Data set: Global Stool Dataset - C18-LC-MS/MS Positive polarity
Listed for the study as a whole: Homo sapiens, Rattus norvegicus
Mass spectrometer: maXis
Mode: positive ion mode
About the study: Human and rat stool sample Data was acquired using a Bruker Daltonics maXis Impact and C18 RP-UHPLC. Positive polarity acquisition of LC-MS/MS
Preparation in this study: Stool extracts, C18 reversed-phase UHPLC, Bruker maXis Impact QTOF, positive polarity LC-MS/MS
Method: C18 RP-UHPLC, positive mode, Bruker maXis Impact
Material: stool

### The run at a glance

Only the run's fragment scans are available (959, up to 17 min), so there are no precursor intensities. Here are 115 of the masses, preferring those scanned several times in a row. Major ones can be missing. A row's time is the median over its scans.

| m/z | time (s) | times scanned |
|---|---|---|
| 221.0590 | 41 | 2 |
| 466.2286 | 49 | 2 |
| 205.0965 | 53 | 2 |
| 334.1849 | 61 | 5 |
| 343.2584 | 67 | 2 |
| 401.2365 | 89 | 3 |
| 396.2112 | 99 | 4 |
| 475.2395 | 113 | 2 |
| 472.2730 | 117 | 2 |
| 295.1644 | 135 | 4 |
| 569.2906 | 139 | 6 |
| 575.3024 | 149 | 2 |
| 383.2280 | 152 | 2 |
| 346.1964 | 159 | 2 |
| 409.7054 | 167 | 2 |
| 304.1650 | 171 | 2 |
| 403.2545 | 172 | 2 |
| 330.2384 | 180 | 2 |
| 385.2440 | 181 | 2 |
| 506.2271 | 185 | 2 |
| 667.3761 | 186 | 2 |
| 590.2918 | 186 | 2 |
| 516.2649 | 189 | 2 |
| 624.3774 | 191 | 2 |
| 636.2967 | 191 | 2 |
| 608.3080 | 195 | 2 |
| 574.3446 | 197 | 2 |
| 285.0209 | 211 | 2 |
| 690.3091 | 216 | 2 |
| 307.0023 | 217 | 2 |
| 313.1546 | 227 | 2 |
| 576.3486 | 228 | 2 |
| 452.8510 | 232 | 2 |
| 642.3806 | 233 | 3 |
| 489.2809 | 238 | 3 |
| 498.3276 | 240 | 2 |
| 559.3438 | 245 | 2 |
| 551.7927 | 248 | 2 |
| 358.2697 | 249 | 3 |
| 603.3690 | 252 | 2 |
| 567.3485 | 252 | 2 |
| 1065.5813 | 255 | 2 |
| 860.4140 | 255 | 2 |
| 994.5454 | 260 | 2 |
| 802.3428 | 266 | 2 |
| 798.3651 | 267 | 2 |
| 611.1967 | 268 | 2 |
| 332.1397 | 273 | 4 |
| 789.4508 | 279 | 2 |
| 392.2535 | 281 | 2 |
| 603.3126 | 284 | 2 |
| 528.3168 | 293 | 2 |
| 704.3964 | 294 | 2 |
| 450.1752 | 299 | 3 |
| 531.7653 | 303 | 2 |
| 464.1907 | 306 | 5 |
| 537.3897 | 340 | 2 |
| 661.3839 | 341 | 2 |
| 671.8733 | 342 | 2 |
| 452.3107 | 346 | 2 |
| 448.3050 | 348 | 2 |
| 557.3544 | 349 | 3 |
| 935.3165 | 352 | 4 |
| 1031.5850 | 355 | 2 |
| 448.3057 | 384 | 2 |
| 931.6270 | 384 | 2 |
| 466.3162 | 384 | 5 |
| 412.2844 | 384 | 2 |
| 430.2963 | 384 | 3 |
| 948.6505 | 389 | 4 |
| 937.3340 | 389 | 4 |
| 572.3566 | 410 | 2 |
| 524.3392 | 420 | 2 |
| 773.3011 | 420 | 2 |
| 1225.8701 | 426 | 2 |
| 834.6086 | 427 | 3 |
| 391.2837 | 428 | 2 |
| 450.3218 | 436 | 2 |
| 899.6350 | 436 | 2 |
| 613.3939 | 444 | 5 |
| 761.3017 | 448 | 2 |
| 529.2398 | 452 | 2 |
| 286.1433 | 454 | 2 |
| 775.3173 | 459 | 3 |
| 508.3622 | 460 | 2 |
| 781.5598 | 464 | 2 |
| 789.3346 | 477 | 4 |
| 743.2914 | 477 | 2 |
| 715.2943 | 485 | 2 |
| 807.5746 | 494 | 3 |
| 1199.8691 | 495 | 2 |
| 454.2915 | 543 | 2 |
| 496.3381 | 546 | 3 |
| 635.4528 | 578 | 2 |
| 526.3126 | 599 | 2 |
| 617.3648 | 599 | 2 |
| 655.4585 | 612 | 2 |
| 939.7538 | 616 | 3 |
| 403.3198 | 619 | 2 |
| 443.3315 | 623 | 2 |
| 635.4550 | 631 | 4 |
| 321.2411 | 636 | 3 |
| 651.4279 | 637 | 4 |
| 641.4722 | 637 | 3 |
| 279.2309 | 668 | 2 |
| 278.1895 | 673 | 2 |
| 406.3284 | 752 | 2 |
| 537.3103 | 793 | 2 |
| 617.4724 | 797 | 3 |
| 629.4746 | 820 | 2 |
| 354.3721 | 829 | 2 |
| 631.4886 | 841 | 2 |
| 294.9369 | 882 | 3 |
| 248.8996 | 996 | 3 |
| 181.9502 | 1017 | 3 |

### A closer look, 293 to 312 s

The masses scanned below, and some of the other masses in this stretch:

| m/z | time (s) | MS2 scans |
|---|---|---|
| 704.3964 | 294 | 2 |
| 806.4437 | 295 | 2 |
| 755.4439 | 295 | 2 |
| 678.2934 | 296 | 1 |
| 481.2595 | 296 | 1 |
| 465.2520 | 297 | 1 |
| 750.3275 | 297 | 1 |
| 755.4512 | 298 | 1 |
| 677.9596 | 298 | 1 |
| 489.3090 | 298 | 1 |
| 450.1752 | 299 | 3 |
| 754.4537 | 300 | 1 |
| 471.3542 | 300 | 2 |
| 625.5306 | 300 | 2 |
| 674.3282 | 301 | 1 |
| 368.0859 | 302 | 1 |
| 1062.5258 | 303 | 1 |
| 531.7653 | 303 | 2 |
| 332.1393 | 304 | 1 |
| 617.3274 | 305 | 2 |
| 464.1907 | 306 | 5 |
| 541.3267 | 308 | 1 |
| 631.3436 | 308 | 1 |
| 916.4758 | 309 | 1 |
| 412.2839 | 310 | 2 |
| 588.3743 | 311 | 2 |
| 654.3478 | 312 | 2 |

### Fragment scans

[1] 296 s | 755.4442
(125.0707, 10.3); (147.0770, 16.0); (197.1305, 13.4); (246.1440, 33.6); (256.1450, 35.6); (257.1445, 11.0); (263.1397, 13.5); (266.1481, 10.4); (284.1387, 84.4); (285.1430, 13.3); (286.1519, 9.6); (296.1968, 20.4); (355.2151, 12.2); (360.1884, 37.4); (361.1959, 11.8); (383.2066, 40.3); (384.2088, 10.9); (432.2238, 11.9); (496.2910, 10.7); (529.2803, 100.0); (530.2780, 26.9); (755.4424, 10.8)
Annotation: C38H59N8O8+; most likely C38H58N8O8 as [M+H]+. No structure assigned. Class: Polypeptides.
Annotated peaks: 755.4424 = precursor; 529.2803 = C30H41O8+; 432.2238 = C21H30N5O5+; 355.2151 = C25H27N2+; 296.1968 = C15H26N3O3+; 284.1387 = C16H18N3O2+; 266.1481 = C13H20N3O3+; 263.1397 = C14H19N2O3+; 147.0770 = C5H11N2O3+; 125.0707 = C6H9N2O+

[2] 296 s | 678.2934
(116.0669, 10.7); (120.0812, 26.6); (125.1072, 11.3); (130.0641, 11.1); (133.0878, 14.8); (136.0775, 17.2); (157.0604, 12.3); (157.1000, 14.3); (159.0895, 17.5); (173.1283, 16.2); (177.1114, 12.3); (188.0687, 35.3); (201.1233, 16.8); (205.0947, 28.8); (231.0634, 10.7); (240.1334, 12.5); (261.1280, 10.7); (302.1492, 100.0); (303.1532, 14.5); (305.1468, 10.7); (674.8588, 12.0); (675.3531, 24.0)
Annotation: Tentative composition C38H40N5O7+.
Annotated peaks: 302.1492 = C16H20N3O3+; 261.1280 = C19H17O+; 240.1334 = C11H18N3O3+; 201.1233 = C9H17N2O3+; 173.1283 = C8H17N2O2+; 157.1000 = C12H13+; 157.0604 = C6H9N2O3+; 130.0641 = C9H8N+; 125.1072 = C7H13N2+; 120.0812 = C8H10N+

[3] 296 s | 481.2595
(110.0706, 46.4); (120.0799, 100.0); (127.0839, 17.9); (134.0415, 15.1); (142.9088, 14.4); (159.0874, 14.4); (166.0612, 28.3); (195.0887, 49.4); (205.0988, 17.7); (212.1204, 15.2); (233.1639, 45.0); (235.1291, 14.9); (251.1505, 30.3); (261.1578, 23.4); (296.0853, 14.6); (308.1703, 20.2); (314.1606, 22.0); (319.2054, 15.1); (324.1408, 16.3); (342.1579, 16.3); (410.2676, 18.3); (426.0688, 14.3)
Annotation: Losses from the precursor: C6H10O5 to 319.2054. Low-mass fragments fit 120.0799 C8H10N+. Formula: undetermined. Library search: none.

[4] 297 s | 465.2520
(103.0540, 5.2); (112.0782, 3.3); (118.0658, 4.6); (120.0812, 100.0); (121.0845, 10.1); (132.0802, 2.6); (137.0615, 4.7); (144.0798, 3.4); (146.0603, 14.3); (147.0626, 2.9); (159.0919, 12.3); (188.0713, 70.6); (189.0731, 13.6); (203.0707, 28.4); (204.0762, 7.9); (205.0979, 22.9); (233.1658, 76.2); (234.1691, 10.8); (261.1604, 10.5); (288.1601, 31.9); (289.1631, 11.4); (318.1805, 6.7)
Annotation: C26H33N4O4+; most likely C26H32N4O4 as [M+H]+. No structure assigned.
Annotated peaks: 318.1805 = C17H24N3O3+; 288.1601 = C17H22NO3+; 261.1604 = C15H21N2O2+; 233.1658 = C14H21N2O+; 205.0979 = C11H13N2O2+; 203.0707 = C12H11O3+; 188.0713 = C11H10NO2+; 159.0919 = C10H11N2+; 146.0603 = C9H8NO+; 120.0812 = C8H10N+; 118.0658 = C8H8N+; 103.0540 = C8H7+

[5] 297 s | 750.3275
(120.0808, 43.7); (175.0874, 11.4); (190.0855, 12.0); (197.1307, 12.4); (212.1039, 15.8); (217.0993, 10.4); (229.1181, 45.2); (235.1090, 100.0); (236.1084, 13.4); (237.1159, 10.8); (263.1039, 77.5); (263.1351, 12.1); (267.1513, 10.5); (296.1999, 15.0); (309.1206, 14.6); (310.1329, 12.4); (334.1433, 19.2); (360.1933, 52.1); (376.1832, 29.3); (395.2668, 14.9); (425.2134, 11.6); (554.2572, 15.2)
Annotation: Low-mass fragments fit 120.0808 C8H10N+. Formula: undetermined. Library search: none.

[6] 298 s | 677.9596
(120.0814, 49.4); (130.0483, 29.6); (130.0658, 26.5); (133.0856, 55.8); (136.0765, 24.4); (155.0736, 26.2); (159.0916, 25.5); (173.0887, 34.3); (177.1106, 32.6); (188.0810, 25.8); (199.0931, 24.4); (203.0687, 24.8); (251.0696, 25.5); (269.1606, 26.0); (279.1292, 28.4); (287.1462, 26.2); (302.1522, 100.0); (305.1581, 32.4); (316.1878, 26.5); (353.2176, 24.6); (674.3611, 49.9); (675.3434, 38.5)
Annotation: Low-mass fragments fit 136.0765 C8H10NO+, 130.0658 C9H8N+, 120.0814 C8H10N+. Formula: undetermined. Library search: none.

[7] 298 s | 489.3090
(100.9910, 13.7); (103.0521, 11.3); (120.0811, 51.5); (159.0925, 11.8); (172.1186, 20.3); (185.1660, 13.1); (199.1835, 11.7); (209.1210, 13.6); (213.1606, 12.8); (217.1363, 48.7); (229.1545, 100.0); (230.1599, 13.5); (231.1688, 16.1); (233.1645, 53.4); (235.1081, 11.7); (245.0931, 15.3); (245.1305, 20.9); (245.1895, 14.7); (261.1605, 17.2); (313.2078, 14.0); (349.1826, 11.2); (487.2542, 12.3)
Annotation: Tentative composition C26H41N4O5+. A better scan would help confirm this.
Annotated peaks: 261.1605 = C15H21N2O2+; 245.1895 = C17H25O+; 245.1305 = C19H17+; 245.0931 = C13H13N2O3+; 235.1081 = C12H15N2O3+; 233.1645 = C14H21N2O+; 231.1688 = C11H23N2O3+; 229.1545 = C11H21N2O3+; 213.1606 = C11H21N2O2+; 120.0811 = C8H10N+

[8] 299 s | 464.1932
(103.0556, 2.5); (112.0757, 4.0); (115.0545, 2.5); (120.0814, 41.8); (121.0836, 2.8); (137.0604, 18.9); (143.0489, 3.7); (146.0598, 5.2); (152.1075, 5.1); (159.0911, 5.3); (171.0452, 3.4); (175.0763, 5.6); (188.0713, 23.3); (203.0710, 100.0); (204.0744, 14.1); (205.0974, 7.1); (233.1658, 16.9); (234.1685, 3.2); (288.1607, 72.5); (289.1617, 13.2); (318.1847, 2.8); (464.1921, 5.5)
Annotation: C23H30NO9+; most likely C23H29NO9 as [M+H]+. No structure assigned. Class: Organooxygen compounds.
Annotated peaks: 464.1921 = precursor; 288.1607 = C17H22NO3+; 203.0710 = C12H11O3+; 188.0713 = C11H10NO2+; 152.1075 = C9H14NO+; 146.0598 = C9H8NO+; 137.0604 = C8H9O2+; 120.0814 = C8H10N+; 112.0757 = C6H10NO+
Candidates for C23H29NO9 [M+H]+, with the chance of each: COc1cc(C=CC=CC(=O)N2CCCCC2)ccc1OC1OC(C(=O)O)C(O)C(O)C1O (in silico) (0.22); none of these (0.78)

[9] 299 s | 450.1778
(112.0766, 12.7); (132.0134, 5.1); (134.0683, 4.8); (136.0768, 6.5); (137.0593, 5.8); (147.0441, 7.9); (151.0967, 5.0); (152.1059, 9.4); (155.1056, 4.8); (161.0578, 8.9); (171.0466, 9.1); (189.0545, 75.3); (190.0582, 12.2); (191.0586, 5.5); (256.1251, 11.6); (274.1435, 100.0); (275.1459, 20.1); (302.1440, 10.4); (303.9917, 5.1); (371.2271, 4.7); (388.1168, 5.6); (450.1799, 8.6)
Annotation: C22H28NO9+; most likely C22H27NO9 as [M+H]+. No structure assigned. Class: Organooxygen compounds.
Annotated peaks: 450.1799 = precursor; 274.1435 = C16H20NO3+; 256.1251 = C20H16+•; 189.0545 = C11H9O3+; 155.1056 = C9H15O2+; 152.1059 = C9H14NO+; 151.0967 = C6H15O4+; 147.0441 = C9H7O2+; 137.0593 = C8H9O2+
Candidates for C22H27NO9 [M+H]+, with the chance of each: O=C(O)C1OC(Oc2cc(C=CC=CC(=O)N3CCCCC3)ccc2O)C(O)C(O)C1O (0.17); O=C(O)C1OC(Oc2ccc(C=CC=CC(=O)N3CCCCC3)cc2O)C(O)C(O)C1O (in silico) (0.06); none of these (0.77)

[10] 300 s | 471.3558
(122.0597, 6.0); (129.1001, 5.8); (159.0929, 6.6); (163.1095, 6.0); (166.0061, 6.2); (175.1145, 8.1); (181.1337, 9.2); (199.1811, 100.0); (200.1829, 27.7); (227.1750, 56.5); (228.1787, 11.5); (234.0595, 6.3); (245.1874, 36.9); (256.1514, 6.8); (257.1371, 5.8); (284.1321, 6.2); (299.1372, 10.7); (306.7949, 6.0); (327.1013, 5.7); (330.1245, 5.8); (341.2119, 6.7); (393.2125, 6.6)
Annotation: Formula: undetermined. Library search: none.

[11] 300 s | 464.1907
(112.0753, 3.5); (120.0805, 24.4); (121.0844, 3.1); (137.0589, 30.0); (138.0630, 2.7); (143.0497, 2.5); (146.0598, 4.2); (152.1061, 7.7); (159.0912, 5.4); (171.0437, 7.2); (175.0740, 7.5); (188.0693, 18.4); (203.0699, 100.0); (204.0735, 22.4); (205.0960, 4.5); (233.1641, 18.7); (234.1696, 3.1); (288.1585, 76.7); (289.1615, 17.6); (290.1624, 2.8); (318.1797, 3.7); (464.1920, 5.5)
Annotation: C23H30NO9+; most likely C23H29NO9 as [M+H]+. No structure assigned. Class: Organooxygen compounds.
Annotated peaks: 464.1920 = precursor; 288.1585 = C17H22NO3+; 203.0699 = C12H11O3+; 188.0693 = C11H10NO2+; 175.0740 = C11H11O2+; 171.0437 = C11H7O2+; 152.1061 = C9H14NO+; 146.0598 = C9H8NO+; 137.0589 = C8H9O2+; 120.0805 = C8H10N+
Candidates for C23H29NO9 [M+H]+, with the chance of each: COc1cc(C=CC=CC(=O)N2CCCCC2)ccc1OC1OC(C(=O)O)C(O)C(O)C1O (in silico) (0.22); none of these (0.78)

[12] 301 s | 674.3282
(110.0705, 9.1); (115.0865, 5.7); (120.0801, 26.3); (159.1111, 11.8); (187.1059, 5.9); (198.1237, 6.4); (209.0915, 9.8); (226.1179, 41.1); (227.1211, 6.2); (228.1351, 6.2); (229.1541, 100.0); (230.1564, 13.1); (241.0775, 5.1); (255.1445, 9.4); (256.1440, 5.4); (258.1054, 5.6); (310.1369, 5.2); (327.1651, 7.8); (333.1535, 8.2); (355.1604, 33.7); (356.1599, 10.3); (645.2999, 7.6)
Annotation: Low-mass fragments fit 120.0801 C8H10N+, 115.0865 C5H11N2O+, 110.0705 C5H8N3+. Formula: undetermined. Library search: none.

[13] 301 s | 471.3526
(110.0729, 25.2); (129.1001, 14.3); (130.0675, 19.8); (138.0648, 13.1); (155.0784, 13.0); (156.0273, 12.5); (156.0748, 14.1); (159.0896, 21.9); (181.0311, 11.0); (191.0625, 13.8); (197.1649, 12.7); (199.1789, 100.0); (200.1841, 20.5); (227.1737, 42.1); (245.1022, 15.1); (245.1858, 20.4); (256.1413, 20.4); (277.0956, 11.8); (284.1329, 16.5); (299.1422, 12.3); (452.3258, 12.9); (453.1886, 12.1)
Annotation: Tentative composition C24H47N4O5+. This spectrum alone may not be enough to confirm it.
Annotated peaks: 256.1413 = C12H20N2O4+•; 245.1858 = C12H25N2O3+; 227.1737 = C12H23N2O2+; 199.1789 = C11H23N2O+; 197.1649 = C11H21N2O+; 156.0273 = C4H4N4O3+•; 138.0648 = C6H8N3O+

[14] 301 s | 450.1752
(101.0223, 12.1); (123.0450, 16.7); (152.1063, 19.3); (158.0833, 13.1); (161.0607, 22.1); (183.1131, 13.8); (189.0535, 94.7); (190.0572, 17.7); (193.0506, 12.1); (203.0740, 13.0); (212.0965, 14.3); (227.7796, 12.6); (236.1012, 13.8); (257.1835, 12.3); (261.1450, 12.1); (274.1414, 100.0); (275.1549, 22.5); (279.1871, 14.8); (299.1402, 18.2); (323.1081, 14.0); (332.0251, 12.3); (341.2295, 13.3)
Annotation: Ion formula C22H28NO9+; adduct and structure open. A better scan would help confirm this.

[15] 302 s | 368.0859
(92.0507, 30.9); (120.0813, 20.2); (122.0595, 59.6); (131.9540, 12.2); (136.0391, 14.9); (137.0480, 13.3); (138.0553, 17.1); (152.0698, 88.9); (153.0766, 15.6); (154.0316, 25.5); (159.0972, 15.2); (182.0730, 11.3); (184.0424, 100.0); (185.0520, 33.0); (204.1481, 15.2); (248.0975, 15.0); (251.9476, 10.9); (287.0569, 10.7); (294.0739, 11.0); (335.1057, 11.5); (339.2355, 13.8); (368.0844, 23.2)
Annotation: [M+H]+ of C16H15F2N3O3S, probably Pantoprazole sulfide, COc1ccnc(CSc2nc3ccc(OC(F)F)cc3[nH]2)c1OC. Class: Benzimidazoles.
Annotated peaks: 368.0844 = precursor; 335.1057 = C16H15F2N3O3+•; 294.0739 = C15H14F2NOS+ (CH2N2O2 lost); 185.0520 = C8H7F2N2O+ (*c1nc2ccc(OC(F)F)cc2[nH]1); 152.0698 = C8H10NO2+ (*Cc1nccc(OC)c1OC); 122.0595 = C7H8NO+; 92.0507 = C3H7FNO+
Candidates for C16H15F2N3O3S [M+H]+, with the chance of each: Pantoprazole sulfide, COc1ccnc(CSc2nc3ccc(OC(F)F)cc3[nH]2)c1OC (0.82); none of these (0.18)

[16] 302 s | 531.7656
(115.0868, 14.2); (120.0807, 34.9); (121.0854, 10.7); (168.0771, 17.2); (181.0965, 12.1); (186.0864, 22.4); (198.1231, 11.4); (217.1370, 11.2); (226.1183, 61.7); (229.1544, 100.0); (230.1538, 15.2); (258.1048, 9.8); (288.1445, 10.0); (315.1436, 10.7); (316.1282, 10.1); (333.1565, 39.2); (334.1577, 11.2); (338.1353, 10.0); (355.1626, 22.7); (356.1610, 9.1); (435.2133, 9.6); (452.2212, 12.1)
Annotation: Low-mass fragments fit 120.0807 C8H10N+, 115.0868 C5H11N2O+. Formula: undetermined. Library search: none.

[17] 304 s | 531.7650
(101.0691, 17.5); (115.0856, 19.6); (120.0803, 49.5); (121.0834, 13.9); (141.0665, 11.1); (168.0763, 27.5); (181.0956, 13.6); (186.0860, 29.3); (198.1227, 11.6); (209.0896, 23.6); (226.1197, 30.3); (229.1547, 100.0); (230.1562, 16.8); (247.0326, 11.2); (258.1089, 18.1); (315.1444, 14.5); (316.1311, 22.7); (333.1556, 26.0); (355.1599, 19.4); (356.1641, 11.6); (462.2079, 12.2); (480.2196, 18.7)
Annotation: Low-mass fragments fit 120.0803 C8H10N+, 115.0856 C5H11N2O+. Formula: undetermined. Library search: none.

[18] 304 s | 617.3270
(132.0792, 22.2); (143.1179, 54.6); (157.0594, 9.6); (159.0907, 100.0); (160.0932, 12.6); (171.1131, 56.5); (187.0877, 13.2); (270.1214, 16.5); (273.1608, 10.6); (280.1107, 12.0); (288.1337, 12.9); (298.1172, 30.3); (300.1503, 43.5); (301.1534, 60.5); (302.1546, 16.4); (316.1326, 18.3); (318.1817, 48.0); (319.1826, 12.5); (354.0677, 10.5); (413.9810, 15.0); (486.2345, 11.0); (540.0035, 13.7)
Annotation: Tentative composition C30H45N6O8+.
Annotated peaks: 354.0677 = C12H12N5O8+; 316.1326 = C21H18NO2+; 301.1534 = C17H21N2O3+; 298.1172 = C16H16N3O3+; 288.1337 = C15H18N3O3+; 280.1107 = C21H14N+; 273.1608 = C16H21N2O2+; 171.1131 = C8H15N2O2+; 159.0907 = C10H11N2+; 143.1179 = C7H15N2O+

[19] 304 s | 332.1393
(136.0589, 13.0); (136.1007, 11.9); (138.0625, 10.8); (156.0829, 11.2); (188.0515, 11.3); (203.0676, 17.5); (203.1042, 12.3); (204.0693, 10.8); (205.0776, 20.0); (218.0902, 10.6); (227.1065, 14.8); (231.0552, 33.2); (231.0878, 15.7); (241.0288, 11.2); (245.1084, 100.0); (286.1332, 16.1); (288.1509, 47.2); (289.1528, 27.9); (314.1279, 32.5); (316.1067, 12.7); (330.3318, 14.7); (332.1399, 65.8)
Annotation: C17H19FN3O3+; most likely C17H18FN3O3 as [M+H]+. No structure assigned. Class: Quinolines and derivatives.
Annotated peaks: 332.1399 = precursor; 316.1067 = C16H15FN3O3+ (CH4 lost); 314.1279 = C17H17FN3O2+ (H2O lost); 288.1509 = C16H19FN3O+ (CO2 lost); 286.1332 = C16H17FN3O+ (CH2O2 lost); 231.0878 = C13H13NO3+•; 231.0552 = C12H8FN2O2+; 205.0776 = C11H10FN2O+; 204.0693 = C11H9FN2O+•; 203.1042 = C11H13N3O+•; 203.0676 = C10H9N3O2+•; 188.0515 = C11H7FNO+

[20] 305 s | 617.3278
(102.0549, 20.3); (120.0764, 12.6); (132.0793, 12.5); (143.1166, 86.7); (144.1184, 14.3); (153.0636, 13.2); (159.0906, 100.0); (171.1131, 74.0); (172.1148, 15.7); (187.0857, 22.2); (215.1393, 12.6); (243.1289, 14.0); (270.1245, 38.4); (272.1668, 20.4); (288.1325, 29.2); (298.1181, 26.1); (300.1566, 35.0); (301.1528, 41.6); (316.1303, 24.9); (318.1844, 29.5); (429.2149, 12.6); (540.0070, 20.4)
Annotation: Tentative composition C30H45N6O8+.
Annotated peaks: 318.1844 = C22H24NO+; 301.1528 = C17H21N2O3+; 298.1181 = C16H16N3O3+; 288.1325 = C15H18N3O3+; 243.1289 = C6H19N4O6+; 215.1393 = C10H19N2O3+; 187.0857 = C11H11N2O+; 171.1131 = C8H15N2O2+; 159.0906 = C10H11N2+; 143.1166 = C7H15N2O+; 120.0764 = C3H10N3O2+; 102.0549 = C4H8NO2+

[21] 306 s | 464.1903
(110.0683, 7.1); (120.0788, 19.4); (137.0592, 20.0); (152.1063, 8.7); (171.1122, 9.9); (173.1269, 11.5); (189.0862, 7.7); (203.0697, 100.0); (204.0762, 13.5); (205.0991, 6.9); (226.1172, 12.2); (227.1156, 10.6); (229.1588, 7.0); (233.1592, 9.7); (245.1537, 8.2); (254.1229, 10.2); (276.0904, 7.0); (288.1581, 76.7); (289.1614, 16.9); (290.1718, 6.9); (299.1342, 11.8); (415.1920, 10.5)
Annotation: C23H30NO9+; most likely C23H29NO9 as [M+H]+. No structure assigned. Class: Organooxygen compounds. A better scan would help confirm this.
Annotated peaks: 299.1342 = C11H23O9+; 288.1581 = C17H22NO3+; 254.1229 = C9H20NO7+; 245.1537 = C16H21O2+; 229.1588 = C16H21O+; 227.1156 = C11H17NO4+•; 204.0762 = C12H12O3+•; 203.0697 = C12H11O3+; 152.1063 = C9H14NO+; 137.0592 = C8H9O2+
Candidates for C23H29NO9 [M+H]+, with the chance of each: COc1cc(C=CC=CC(=O)N2CCCCC2)ccc1OC1OC(C(=O)O)C(O)C(O)C1O (in silico) (0.19); COc1ccc(C=CC=CC(=O)N2CCCCC2)cc1OC1OC(C(=O)O)C(O)C(O)C1O (in silico) (0.03); none of these (0.78)

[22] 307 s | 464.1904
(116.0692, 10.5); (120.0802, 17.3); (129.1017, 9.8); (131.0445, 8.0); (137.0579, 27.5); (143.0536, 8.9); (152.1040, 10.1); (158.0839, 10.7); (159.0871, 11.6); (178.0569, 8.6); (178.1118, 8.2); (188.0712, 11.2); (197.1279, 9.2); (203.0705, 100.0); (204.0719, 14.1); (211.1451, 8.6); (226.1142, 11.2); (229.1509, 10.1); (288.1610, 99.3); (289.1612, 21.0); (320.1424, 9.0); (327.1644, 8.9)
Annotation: Ion formula C23H30NO9+; adduct and structure open. A better scan would help confirm this.

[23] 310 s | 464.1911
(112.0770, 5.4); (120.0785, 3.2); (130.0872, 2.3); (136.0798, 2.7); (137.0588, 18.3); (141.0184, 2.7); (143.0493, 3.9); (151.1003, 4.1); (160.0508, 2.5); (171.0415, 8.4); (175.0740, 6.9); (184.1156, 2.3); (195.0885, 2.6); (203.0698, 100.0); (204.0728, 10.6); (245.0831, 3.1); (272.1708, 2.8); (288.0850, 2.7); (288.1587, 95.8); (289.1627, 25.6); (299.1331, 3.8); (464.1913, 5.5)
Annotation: C23H30NO9+; most likely C23H29NO9 as [M+H]+. No structure assigned. Class: Organooxygen compounds.
Annotated peaks: 464.1913 = precursor; 288.1587 = C17H22NO3+; 203.0698 = C12H11O3+; 175.0740 = C11H11O2+; 137.0588 = C8H9O2+
Candidates for C23H29NO9 [M+H]+, with the chance of each: COc1cc(C=CC=CC(=O)N2CCCCC2)ccc1OC1OC(C(=O)O)C(O)C(O)C1O (in silico) (0.21); COc1ccc(C=CC=CC(=O)N2CCCCC2)cc1OC1OC(C(=O)O)C(O)C(O)C1O (in silico) (0.03); none of these (0.76)

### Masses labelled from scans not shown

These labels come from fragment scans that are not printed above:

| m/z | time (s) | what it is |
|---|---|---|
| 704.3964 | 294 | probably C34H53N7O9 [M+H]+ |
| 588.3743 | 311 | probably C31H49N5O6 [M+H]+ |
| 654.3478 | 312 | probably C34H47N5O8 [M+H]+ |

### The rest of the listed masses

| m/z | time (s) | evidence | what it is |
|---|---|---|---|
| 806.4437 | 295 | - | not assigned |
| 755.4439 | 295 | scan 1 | probably C38H58N8O8 [M+H]+ |
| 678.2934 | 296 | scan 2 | tentatively C38H40N5O7+ |
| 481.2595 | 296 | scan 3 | not assigned |
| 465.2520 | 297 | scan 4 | probably C26H32N4O4 [M+H]+ |
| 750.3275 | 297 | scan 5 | not assigned |
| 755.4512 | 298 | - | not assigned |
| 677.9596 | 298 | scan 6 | not assigned |
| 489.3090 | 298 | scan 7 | tentatively C26H41N4O5+ |
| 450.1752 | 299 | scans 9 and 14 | probably C22H27NO9 [M+H]+ |
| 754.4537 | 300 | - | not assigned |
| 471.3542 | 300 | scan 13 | tentatively C24H47N4O5+ |
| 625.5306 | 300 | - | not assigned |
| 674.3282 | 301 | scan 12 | not assigned |
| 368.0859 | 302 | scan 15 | likely Pantoprazole sulfide, C16H15F2N3O3S [M+H]+ |
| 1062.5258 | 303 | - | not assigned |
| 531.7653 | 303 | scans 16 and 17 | not assigned |
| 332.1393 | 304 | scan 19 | probably C17H18FN3O3 [M+H]+ |
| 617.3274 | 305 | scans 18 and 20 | tentatively C30H45N6O8+ |
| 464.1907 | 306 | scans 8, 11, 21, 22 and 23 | probably C23H29NO9 [M+H]+ |
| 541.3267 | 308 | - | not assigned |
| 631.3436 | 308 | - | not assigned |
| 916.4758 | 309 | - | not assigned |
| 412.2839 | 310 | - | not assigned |